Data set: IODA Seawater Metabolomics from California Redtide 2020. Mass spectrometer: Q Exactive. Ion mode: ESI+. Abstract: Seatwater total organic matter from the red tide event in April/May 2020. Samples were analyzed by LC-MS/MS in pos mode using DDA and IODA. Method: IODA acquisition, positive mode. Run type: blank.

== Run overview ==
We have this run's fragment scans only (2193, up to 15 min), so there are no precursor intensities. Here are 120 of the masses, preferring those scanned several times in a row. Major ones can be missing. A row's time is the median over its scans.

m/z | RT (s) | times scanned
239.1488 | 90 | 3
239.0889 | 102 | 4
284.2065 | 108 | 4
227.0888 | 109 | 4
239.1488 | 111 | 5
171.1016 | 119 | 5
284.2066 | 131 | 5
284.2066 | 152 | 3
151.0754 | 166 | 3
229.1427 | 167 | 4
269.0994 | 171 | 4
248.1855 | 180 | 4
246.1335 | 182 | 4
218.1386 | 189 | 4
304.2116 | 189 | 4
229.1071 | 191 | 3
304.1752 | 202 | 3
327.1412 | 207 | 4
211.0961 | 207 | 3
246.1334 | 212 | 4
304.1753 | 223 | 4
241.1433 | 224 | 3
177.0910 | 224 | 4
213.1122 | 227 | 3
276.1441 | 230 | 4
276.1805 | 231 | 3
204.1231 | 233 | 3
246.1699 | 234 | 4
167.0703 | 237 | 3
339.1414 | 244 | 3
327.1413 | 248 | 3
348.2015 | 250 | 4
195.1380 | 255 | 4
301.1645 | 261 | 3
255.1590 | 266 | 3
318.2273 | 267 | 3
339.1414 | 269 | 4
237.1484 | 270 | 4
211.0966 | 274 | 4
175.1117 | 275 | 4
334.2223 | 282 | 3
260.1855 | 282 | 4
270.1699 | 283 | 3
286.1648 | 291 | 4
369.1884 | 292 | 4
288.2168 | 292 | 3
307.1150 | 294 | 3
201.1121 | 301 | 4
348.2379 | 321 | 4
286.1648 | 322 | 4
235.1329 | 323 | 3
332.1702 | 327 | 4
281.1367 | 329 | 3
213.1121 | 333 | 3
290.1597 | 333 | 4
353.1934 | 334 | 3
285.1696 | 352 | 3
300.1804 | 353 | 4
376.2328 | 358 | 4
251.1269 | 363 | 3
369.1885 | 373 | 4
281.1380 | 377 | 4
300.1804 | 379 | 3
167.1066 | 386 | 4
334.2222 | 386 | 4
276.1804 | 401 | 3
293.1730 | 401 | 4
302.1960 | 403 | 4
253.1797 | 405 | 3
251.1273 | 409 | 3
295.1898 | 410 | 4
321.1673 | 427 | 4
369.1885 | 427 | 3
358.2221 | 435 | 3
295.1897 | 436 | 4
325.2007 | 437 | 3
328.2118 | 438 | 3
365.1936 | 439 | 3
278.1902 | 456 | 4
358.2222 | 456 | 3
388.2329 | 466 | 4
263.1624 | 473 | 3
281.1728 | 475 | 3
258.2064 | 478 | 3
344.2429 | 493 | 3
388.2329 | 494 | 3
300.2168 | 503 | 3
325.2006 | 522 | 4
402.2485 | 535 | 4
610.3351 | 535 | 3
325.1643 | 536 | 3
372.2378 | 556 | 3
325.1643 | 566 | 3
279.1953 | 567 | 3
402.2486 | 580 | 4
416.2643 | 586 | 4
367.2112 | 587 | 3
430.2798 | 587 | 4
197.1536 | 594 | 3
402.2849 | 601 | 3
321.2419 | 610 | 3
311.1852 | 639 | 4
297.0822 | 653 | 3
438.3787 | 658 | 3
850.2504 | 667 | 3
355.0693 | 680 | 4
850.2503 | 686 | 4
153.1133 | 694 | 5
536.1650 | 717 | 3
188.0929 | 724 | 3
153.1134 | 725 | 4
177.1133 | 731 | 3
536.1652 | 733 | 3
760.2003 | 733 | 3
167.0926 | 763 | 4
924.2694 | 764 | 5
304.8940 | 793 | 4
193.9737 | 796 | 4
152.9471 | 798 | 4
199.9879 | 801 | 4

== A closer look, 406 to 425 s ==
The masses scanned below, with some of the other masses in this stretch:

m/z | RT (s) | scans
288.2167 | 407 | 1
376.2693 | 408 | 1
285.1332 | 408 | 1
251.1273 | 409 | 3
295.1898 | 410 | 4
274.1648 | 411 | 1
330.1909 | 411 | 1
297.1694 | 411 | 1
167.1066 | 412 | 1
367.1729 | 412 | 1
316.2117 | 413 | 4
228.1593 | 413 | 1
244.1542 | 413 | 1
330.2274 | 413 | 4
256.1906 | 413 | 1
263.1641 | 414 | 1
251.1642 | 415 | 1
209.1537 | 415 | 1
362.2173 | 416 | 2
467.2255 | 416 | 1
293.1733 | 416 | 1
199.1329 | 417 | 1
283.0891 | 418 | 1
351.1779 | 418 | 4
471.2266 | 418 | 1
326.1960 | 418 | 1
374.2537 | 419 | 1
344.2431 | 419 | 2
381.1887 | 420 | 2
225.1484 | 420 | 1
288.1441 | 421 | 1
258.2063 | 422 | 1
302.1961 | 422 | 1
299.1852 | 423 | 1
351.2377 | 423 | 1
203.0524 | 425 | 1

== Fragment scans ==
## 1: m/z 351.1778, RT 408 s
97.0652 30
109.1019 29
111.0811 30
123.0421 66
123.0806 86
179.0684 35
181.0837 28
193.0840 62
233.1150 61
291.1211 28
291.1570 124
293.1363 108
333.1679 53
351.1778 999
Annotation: Ion formula probably C17H28NaO6+. (p = 0.75).
Assigned peaks:
m/z 351.1778 C17H28NaO6+ precursor
m/z 333.1679 C17H26NaO5+ (H2O lost)
m/z 293.1363 C14H22NaO5+ (C3H6O lost)
m/z 291.1570 C15H24NaO4+ (C2H4O2 lost)
m/z 291.1211 C14H20NaO5+ (C3H8O lost)
m/z 233.1150 C12H18NaO3+
m/z 193.0840 C9H14NaO3+
m/z 181.0837 C8H14NaO3+
m/z 179.0684 C8H12NaO3+
m/z 123.0421 C5H8NaO2+
m/z 111.0811 C7H11O+
m/z 109.1019 C8H13+
m/z 97.0652 C6H9O+

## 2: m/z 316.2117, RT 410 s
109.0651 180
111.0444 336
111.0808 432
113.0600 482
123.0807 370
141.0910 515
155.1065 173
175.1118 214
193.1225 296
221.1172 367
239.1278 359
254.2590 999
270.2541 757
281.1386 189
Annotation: C16H30NO5+; most likely C16H26O5 as [M+NH4]+. No structure assigned. (p = 0.88).
Assigned peaks:
m/z 239.1278 C13H19O4+
m/z 221.1172 C13H17O3+
m/z 155.1065 C9H15O2+
m/z 141.0910 C8H13O2+
m/z 113.0600 C6H9O2+
m/z 111.0808 C7H11O+
m/z 111.0444 C6H7O2+
m/z 109.0651 C7H9O+

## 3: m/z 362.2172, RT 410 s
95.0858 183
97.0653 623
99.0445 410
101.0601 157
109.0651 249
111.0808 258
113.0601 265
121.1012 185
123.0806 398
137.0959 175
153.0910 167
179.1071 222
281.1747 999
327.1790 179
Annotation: Ion formula probably C17H32NO7+. (p = 0.57).
Assigned peaks:
m/z 281.1747 C16H25O4+
m/z 179.1071 C11H15O2+
m/z 153.0910 C9H13O2+
m/z 113.0601 C6H9O2+
m/z 111.0808 C7H11O+
m/z 109.0651 C7H9O+
m/z 101.0601 C5H9O2+
m/z 99.0445 C5H7O2+
m/z 97.0653 C6H9O+
m/z 95.0858 C7H11+
Candidates for C17H28O7 [M+NH4]+, with the chance of each:
Monic acid A, CC(=CC(=O)O)CC1OCC(CC2OC2C(C)C(C)O)C(O)C1O: 0.38
CC(=CC(=O)O)C(O)C1OCC(CC=CC(C)C(C)O)C(O)C1O: 0.05
something else: 0.57

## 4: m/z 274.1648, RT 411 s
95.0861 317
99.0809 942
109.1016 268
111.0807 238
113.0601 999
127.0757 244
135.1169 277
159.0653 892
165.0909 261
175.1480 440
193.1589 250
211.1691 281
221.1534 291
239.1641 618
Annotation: C13H24NO5+; most likely C13H20O5 as [M+NH4]+. No structure assigned. (p = 0.98).
Assigned peaks:
m/z 165.0909 C10H13O2+
m/z 159.0653 C7H11O4+
m/z 135.1169 C10H15+
m/z 127.0757 C7H11O2+
m/z 113.0601 C6H9O2+
m/z 111.0807 C7H11O+
m/z 109.1016 C8H13+
m/z 99.0809 C6H11O+
m/z 95.0861 C7H11+

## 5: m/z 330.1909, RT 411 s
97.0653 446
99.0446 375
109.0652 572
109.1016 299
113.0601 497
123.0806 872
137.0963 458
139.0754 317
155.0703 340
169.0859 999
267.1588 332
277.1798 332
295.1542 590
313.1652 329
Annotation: C16H28NO6+; most likely C16H24O6 as [M+NH4]+. No structure assigned. (p = 0.96).
Assigned peaks:
m/z 313.1652 C16H25O6+ (NH3 lost)
m/z 295.1542 C16H23O5+ (H2O + NH3 lost)
m/z 267.1588 C15H23O4+ (CH5NO2 lost)
m/z 169.0859 C9H13O3+
m/z 155.0703 C8H11O3+
m/z 139.0754 C8H11O2+
m/z 113.0601 C6H9O2+
m/z 109.1016 C8H13+
m/z 109.0652 C7H9O+
m/z 99.0446 C5H7O2+
m/z 97.0653 C6H9O+

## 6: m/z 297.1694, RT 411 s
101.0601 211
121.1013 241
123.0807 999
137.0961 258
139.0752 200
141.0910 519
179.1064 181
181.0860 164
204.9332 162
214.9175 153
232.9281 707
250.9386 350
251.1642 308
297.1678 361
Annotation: Composition C16H25O5+; not identified further. (p = 0.99).
Assigned peaks:
m/z 297.1678 C16H25O5+ precursor
m/z 251.1642 C15H23O3+ (CH2O2 lost)
m/z 181.0860 C10H13O3+
m/z 179.1064 C11H15O2+
m/z 141.0910 C8H13O2+
m/z 139.0752 C8H11O2+
m/z 101.0601 C5H9O2+

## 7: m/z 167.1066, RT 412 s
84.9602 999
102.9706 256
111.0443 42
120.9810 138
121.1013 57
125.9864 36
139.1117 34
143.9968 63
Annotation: Ion formula probably C10H15O2+. Much of the strong signal is not assigned to this ion.

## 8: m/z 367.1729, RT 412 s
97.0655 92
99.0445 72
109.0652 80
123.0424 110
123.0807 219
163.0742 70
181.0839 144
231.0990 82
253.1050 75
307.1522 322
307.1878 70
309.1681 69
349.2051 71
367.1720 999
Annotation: Ion formula probably C17H28NaO7+. (p = 0.78).
Assigned peaks:
m/z 367.1720 C17H28NaO7+ precursor
m/z 309.1681 C15H26NaO5+ (C2H2O2 lost)
m/z 307.1522 C15H24NaO5+ (C2H4O2 lost)
m/z 253.1050 C11H18NaO5+
m/z 231.0990 C12H16NaO3+
m/z 181.0839 C8H14NaO3+
m/z 163.0742 C8H12NaO2+
m/z 123.0424 C5H8NaO2+
m/z 109.0652 C7H9O+
m/z 99.0445 C5H7O2+
m/z 97.0655 C6H9O+

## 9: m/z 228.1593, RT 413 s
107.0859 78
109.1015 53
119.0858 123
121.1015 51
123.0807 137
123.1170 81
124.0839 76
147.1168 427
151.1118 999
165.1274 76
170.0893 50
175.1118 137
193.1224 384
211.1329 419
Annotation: Composition C12H22NO3+; not identified further. (p = 1.00).
Assigned peaks:
m/z 211.1329 C12H19O3+ (NH3 lost)
m/z 193.1224 C12H17O2+ (H2O + NH3 lost)
m/z 175.1118 C12H15O+ (2 H2O + NH3 lost)
m/z 165.1274 C11H17O+ (CH5NO2 lost)
m/z 151.1118 C10H15O+ (C2H7NO2 lost)
m/z 147.1168 C11H15+
m/z 123.1170 C9H15+
m/z 119.0858 C9H11+
m/z 109.1015 C8H13+
m/z 107.0859 C8H11+

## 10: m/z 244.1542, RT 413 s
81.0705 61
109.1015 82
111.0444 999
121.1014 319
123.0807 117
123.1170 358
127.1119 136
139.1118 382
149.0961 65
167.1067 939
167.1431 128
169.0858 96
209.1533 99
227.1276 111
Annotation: Composition C12H22NO4+; not identified further. (p = 1.00).
Assigned peaks:
m/z 227.1276 C12H19O4+ (NH3 lost)
m/z 169.0858 C9H13O3+ (C3H9NO lost)
m/z 167.1431 C11H19O+ (CH3NO3 lost)
m/z 167.1067 C10H15O2+ (C2H7NO2 lost)
m/z 149.0961 C10H13O+
m/z 139.1118 C9H15O+
m/z 127.1119 C8H15O+
m/z 123.1170 C9H15+
m/z 111.0444 C6H7O2+
m/z 109.1015 C8H13+
m/z 81.0705 C6H9+

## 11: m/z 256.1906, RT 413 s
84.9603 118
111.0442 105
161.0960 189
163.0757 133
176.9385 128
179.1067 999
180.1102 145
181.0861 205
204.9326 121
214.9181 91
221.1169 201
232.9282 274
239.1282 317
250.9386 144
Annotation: Composition C14H26NO3+; not identified further. Much of the strong signal is not assigned to this ion.

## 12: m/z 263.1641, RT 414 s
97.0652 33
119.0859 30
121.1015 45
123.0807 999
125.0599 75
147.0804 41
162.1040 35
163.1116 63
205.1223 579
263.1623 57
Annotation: Ion formula probably C16H23O3+. Another ion of the same compound would help confirm this. (p = 0.72).
Assigned peaks:
m/z 263.1623 C16H23O3+ precursor
m/z 205.1223 C13H17O2+ (C3H6O lost)
m/z 163.1116 C11H15O+
m/z 147.0804 C10H11O+
m/z 125.0599 C7H9O2+

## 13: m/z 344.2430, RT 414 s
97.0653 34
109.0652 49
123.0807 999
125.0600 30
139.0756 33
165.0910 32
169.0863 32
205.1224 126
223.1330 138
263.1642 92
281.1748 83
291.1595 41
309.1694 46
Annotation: Composition C18H34NO5+; not identified further. (p = 0.99).
Assigned peaks:
m/z 281.1748 C16H25O4+
m/z 263.1642 C16H23O3+
m/z 109.0652 C7H9O+

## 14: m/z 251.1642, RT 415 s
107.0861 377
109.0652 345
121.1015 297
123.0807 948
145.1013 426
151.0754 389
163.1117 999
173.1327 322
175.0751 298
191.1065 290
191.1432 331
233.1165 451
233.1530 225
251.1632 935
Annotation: C15H23O3+; most likely C15H22O3 as [M+H]+. No structure assigned. (p = 0.83).
Assigned peaks:
m/z 251.1632 C15H23O3+ precursor
m/z 233.1530 C15H21O2+ (H2O lost)
m/z 191.1432 C13H19O+ (C2H4O2 lost)
m/z 191.1065 C12H15O2+ (C3H8O lost)
m/z 173.1327 C13H17+ (C2H6O3 lost)
m/z 163.1117 C11H15O+ (C4H8O2 lost)
m/z 151.0754 C9H11O2+
m/z 145.1013 C11H13+
m/z 109.0652 C7H9O+
m/z 107.0861 C8H11+

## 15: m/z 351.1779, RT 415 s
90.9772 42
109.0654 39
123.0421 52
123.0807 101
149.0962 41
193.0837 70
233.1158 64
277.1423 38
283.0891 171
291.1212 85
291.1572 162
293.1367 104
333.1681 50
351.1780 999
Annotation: Ion formula probably C17H28NaO6+. (p = 0.64).
Assigned peaks:
m/z 351.1780 C17H28NaO6+ precursor
m/z 333.1681 C17H26NaO5+ (H2O lost)
m/z 293.1367 C14H22NaO5+ (C3H6O lost)
m/z 291.1572 C15H24NaO4+ (C2H4O2 lost)
m/z 291.1212 C14H20NaO5+ (C3H8O lost)
m/z 277.1423 C14H22NaO4+ (C3H6O2 lost)
m/z 233.1158 C12H18NaO3+
m/z 193.0837 C9H14NaO3+
m/z 149.0962 C10H13O+
m/z 123.0421 C5H8NaO2+
m/z 109.0654 C7H9O+

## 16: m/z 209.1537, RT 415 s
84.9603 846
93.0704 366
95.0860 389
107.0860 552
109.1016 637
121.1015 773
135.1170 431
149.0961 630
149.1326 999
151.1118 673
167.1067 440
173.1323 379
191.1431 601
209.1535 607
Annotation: Composition C13H21O2+; not identified further. (p = 1.00).
Assigned peaks:
m/z 209.1535 C13H21O2+ precursor
m/z 191.1431 C13H19O+ (H2O lost)
m/z 173.1323 C13H17+ (2 H2O lost)
m/z 167.1067 C10H15O2+ (C3H6 lost)
m/z 151.1118 C10H15O+ (C3H6O lost)
m/z 149.1326 C11H17+ (C2H4O2 lost)
m/z 149.0961 C10H13O+ (C3H8O lost)
m/z 135.1170 C10H15+ (C3H6O2 lost)
m/z 109.1016 C8H13+
m/z 107.0860 C8H11+
m/z 95.0860 C7H11+
m/z 93.0704 C7H9+
Candidates for C13H20O2 [M+H]+, with the chance of each:
CC(=O)C=CC12OC1(C)CCCC2(C)C: 0.11
3,3,5-trimethyl-4-[(E)-3-oxobut-1-enyl]cyclohexan-1-one, CC(=O)C=CC1C(C)CC(=O)CC1(C)C: 0.03
something else: 0.86

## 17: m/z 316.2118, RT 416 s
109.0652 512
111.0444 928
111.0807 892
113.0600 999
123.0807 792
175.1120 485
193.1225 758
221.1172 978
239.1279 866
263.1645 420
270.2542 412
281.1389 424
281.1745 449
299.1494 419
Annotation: C16H30NO5+; most likely C16H26O5 as [M+NH4]+. No structure assigned. (p = 0.90).
Assigned peaks:
m/z 281.1745 C16H25O4+ (H2O + NH3 lost)
m/z 263.1645 C16H23O3+ (2 H2O + NH3 lost)
m/z 239.1279 C13H19O4+
m/z 221.1172 C13H17O3+
m/z 113.0600 C6H9O2+
m/z 111.0807 C7H11O+
m/z 111.0444 C6H7O2+
m/z 109.0652 C7H9O+

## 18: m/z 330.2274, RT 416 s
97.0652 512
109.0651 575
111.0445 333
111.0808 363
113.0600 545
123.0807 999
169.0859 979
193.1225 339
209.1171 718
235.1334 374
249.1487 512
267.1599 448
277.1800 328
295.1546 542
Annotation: C17H32NO5+; most likely C17H28O5 as [M+NH4]+. No structure assigned. (p = 0.96).
Assigned peaks:
m/z 277.1800 C17H25O3+ (2 H2O + NH3 lost)
m/z 267.1599 C15H23O4+
m/z 249.1487 C15H21O3+
m/z 235.1334 C14H19O3+
m/z 169.0859 C9H13O3+
m/z 113.0600 C6H9O2+
m/z 111.0808 C7H11O+
m/z 111.0445 C6H7O2+
m/z 109.0651 C7H9O+
m/z 97.0652 C6H9O+

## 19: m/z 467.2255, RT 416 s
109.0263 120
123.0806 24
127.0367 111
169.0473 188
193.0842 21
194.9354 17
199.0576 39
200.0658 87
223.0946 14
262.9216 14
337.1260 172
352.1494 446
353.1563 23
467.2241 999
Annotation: Tentative formulas, best first: C22H36NaO9+, score 0.14.

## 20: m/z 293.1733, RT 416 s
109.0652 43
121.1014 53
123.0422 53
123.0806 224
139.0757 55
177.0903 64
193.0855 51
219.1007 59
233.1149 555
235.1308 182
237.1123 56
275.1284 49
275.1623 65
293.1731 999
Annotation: Ion formula probably C15H26NaO4+. (p = 0.65).
Assigned peaks:
m/z 293.1731 C15H26NaO4+ precursor
m/z 275.1623 C15H24NaO3+ (H2O lost)
m/z 235.1308 C12H20NaO3+ (C3H6O lost)
m/z 233.1149 C12H18NaO3+ (C3H8O lost)
m/z 219.1007 C11H16NaO3+ (C4H10O lost)
m/z 177.0903 C9H14NaO2+
m/z 139.0757 C8H11O2+
m/z 123.0422 C5H8NaO2+
m/z 109.0652 C7H9O+

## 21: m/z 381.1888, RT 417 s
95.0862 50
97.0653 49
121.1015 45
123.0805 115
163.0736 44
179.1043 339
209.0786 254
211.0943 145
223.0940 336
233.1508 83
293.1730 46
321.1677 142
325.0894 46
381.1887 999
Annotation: Ion formula probably C18H30NaO7+. This spectrum alone may not be enough to confirm it. (p = 0.66).
Assigned peaks:
m/z 381.1887 C18H30NaO7+ precursor
m/z 321.1677 C16H26NaO5+ (C2H4O2 lost)
m/z 293.1730 C15H26NaO4+ (C3H4O3 lost)
m/z 233.1508 C13H22NaO2+
m/z 223.0940 C10H16NaO4+
m/z 211.0943 C9H16NaO4+
m/z 209.0786 C9H14NaO4+
m/z 179.1043 C9H16NaO2+
m/z 163.0736 C8H12NaO2+
m/z 97.0653 C6H9O+
m/z 95.0862 C7H11+

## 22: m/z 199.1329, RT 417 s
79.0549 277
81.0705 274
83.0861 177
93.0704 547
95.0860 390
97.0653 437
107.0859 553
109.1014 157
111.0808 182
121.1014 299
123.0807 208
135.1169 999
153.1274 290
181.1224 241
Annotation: C11H19O3+; most likely C11H18O3 as [M+H]+. No structure assigned. (p = 0.73).
Assigned peaks:
m/z 181.1224 C11H17O2+ (H2O lost)
m/z 153.1274 C10H17O+ (CH2O2 lost)
m/z 135.1169 C10H15+ (CH2O2 + H2O lost)
m/z 111.0808 C7H11O+ (C4H8O2 lost)
m/z 109.1014 C8H13+ (C3H6O3 lost)
m/z 107.0859 C8H11+ (C3H8O3 lost)
m/z 97.0653 C6H9O+
m/z 95.0860 C7H11+
m/z 93.0704 C7H9+
m/z 83.0861 C6H11+
m/z 81.0705 C6H9+
m/z 79.0549 C6H7+

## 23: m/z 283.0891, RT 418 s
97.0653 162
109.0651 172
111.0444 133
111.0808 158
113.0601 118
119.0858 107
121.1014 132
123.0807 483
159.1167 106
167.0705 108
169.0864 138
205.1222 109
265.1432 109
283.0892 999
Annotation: By mass alone: 119.0858 C9H11+.

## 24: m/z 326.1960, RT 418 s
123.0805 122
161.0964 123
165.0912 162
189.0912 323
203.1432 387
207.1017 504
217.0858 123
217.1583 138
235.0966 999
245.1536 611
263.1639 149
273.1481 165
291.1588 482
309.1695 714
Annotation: C17H28NO5+; most likely C17H24O5 as [M+NH4]+. No structure assigned. (p = 0.99).
Assigned peaks:
m/z 309.1695 C17H25O5+ (NH3 lost)
m/z 291.1588 C17H23O4+ (H2O + NH3 lost)
m/z 273.1481 C17H21O3+ (2 H2O + NH3 lost)
m/z 263.1639 C16H23O3+ (CH5NO2 lost)
m/z 245.1536 C16H21O2+
m/z 217.1583 C15H21O+
m/z 207.1017 C12H15O3+
m/z 203.1432 C14H19O+
m/z 165.0912 C10H13O2+
m/z 161.0964 C11H13O+

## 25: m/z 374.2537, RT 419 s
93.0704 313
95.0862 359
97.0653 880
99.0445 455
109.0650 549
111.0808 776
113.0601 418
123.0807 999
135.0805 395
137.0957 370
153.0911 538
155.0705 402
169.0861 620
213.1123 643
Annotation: C19H36NO6+; most likely C19H32O6 as [M+NH4]+. No structure assigned. (p = 0.93).
Assigned peaks:
m/z 213.1123 C11H17O4+
m/z 169.0861 C9H13O3+
m/z 155.0705 C8H11O3+
m/z 153.0911 C9H13O2+
m/z 135.0805 C9H11O+
m/z 113.0601 C6H9O2+
m/z 111.0808 C7H11O+
m/z 109.0650 C7H9O+
m/z 99.0445 C5H7O2+
m/z 97.0653 C6H9O+
m/z 95.0862 C7H11+
m/z 93.0704 C7H9+

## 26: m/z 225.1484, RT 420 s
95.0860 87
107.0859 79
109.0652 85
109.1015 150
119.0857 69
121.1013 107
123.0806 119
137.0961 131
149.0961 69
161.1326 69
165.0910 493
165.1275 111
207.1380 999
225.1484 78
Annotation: Level 3: related to the [M+H-H2O]+ ion of 3-[4-methyl-1-(2-methylpropanoyl)-3-oxocyclohexyl]butanoic acid, CC(C)C(=O)C1(C(C)CC(=O)O)CCC(C)C(=O)C1, with -C2H2 (-26.0157 Da). 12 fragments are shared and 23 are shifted. Ion formula C13H21O3+. The formula is firmer than the structure.
Assigned peaks:
m/z 225.1484 C13H21O3+ precursor
m/z 207.1380 C13H19O2+ (H2O lost)
m/z 165.1275 C11H17O+ (C2H4O2 lost)
m/z 165.0910 C10H13O2+ (C3H8O lost)
m/z 161.1326 C12H17+ (CH2O2 + H2O lost)
m/z 149.0961 C10H13O+ (C3H8O2 lost)
m/z 119.0857 C9H11+
m/z 109.1015 C8H13+
m/z 109.0652 C7H9O+
m/z 107.0859 C8H11+
m/z 95.0860 C7H11+

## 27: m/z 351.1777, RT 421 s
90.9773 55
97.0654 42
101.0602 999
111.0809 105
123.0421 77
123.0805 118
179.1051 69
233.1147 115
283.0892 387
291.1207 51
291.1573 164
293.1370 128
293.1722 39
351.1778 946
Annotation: Ion formula probably C17H28NaO6+. (p = 0.64).
Assigned peaks:
m/z 351.1778 C17H28NaO6+ precursor
m/z 293.1370 C14H22NaO5+ (C3H6O lost)
m/z 291.1573 C15H24NaO4+ (C2H4O2 lost)
m/z 291.1207 C14H20NaO5+ (C3H8O lost)
m/z 233.1147 C12H18NaO3+
m/z 179.1051 C9H16NaO2+
m/z 123.0421 C5H8NaO2+
m/z 111.0809 C7H11O+
m/z 101.0602 C5H9O2+
m/z 97.0654 C6H9O+

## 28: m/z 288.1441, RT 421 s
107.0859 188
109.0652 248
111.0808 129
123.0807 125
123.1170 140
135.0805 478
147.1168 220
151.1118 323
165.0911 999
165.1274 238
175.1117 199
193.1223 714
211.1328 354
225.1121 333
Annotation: Composition C13H22NO6+; not identified further. (p = 0.99).
Assigned peaks:
m/z 225.1121 C12H17O4+ (CH5NO2 lost)
m/z 211.1328 C12H19O3+ (CH3NO3 lost)
m/z 193.1223 C12H17O2+ (CH5NO4 lost)
m/z 175.1117 C12H15O+
m/z 165.1274 C11H17O+
m/z 165.0911 C10H13O2+
m/z 151.1118 C10H15O+
m/z 147.1168 C11H15+
m/z 135.0805 C9H11O+
m/z 123.1170 C9H15+
m/z 111.0808 C7H11O+
m/z 109.0652 C7H9O+
m/z 107.0859 C8H11+

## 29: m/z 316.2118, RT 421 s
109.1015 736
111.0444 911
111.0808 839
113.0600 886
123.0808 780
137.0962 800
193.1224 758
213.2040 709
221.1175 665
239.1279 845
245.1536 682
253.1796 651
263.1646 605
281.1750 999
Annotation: Composition C16H30NO5+; not identified further. (p = 0.94).
Assigned peaks:
m/z 281.1750 C16H25O4+ (H2O + NH3 lost)
m/z 263.1646 C16H23O3+ (2 H2O + NH3 lost)
m/z 253.1796 C15H25O3+ (CH5NO2 lost)
m/z 245.1536 C16H21O2+
m/z 239.1279 C13H19O4+
m/z 221.1175 C13H17O3+
m/z 113.0600 C6H9O2+
m/z 111.0808 C7H11O+
m/z 111.0444 C6H7O2+
m/z 109.1015 C8H13+

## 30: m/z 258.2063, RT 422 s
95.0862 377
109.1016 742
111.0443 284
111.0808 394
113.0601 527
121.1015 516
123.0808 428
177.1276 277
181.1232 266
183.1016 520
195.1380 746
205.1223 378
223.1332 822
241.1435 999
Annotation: C14H28NO3+; most likely C14H24O3 as [M+NH4]+. No structure assigned. This scan alone may not settle the call. (p = 0.72).
Assigned peaks:
m/z 195.1380 C12H19O2+
m/z 181.1232 C11H17O2+
m/z 177.1276 C12H17O+
m/z 113.0601 C6H9O2+
m/z 111.0808 C7H11O+
m/z 111.0443 C6H7O2+
m/z 109.1016 C8H13+
m/z 95.0862 C7H11+

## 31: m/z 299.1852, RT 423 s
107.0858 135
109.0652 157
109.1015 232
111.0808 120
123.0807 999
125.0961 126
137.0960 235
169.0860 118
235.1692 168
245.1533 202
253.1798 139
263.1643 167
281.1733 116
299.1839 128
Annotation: Composition C16H27O5+; not identified further. (p = 0.99).
Assigned peaks:
m/z 299.1839 C16H27O5+ precursor
m/z 263.1643 C16H23O3+ (2 H2O lost)
m/z 253.1798 C15H25O3+ (CH2O2 lost)
m/z 245.1533 C16H21O2+ (3 H2O lost)
m/z 235.1692 C15H23O2+ (CH2O2 + H2O lost)
m/z 169.0860 C9H13O3+
m/z 125.0961 C8H13O+
m/z 111.0808 C7H11O+
m/z 109.1015 C8H13+
m/z 109.0652 C7H9O+
m/z 107.0858 C8H11+

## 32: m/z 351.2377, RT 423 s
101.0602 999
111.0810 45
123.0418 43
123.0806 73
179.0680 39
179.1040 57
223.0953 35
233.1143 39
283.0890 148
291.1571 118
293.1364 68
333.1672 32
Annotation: Ion formula probably C17H35O7+. This spectrum alone may not be enough to confirm it. (p = 0.58).
Assigned peaks:
m/z 111.0810 C7H11O+
m/z 101.0602 C5H9O2+

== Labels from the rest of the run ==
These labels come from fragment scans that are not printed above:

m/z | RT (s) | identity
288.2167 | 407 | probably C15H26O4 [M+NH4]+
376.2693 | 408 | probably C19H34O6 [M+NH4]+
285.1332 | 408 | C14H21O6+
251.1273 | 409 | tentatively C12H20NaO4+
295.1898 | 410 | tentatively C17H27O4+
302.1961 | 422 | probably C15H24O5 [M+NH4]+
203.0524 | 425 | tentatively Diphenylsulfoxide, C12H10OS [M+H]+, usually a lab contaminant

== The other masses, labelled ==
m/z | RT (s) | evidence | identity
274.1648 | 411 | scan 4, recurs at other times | probably C13H20O5 [M+NH4]+ (perhaps background, or a peak's tail)
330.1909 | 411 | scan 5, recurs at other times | probably C16H24O6 [M+NH4]+ (perhaps background, or a peak's tail)
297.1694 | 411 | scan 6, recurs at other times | C16H25O5+ (perhaps background, or a peak's tail)
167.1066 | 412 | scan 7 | tentatively C10H15O2+ (the spectrum may be mixed)
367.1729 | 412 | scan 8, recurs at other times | tentatively C17H28NaO7+ (perhaps background, or a peak's tail)
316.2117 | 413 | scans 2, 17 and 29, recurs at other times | probably C16H26O5 [M+NH4]+ (perhaps background, or a peak's tail)
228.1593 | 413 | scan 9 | C12H22NO3+
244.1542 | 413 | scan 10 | C12H22NO4+
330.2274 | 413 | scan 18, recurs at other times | probably C17H28O5 [M+NH4]+ (perhaps background, or a peak's tail)
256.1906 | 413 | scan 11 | probably C14H26NO3+ (the spectrum may be mixed)
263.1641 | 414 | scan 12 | tentatively C16H23O3+
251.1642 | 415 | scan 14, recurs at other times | probably C15H22O3 [M+H]+ (perhaps background, or a peak's tail)
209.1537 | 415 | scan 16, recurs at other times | C13H21O2+ (perhaps background, or a peak's tail)
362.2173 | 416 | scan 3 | tentatively C17H32NO7+
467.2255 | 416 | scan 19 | unlabelled
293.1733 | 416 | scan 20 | tentatively C15H26NaO4+
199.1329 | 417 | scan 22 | probably C11H18O3 [M+H]+
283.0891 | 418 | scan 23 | unlabelled
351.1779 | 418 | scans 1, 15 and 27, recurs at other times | tentatively C17H28NaO6+ (perhaps background, or a peak's tail)
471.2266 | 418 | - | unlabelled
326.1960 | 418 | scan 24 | probably C17H24O5 [M+NH4]+
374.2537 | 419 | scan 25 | probably C19H32O6 [M+NH4]+
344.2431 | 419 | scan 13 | C18H34NO5+
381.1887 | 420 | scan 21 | tentatively C18H30NaO7+
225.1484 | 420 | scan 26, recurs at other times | C13H21O3+ (perhaps background, or a peak's tail)
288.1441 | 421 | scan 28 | C13H22NO6+
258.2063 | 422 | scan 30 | probably C14H24O3 [M+NH4]+
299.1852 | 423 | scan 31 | C16H27O5+
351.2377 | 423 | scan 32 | tentatively C17H35O7+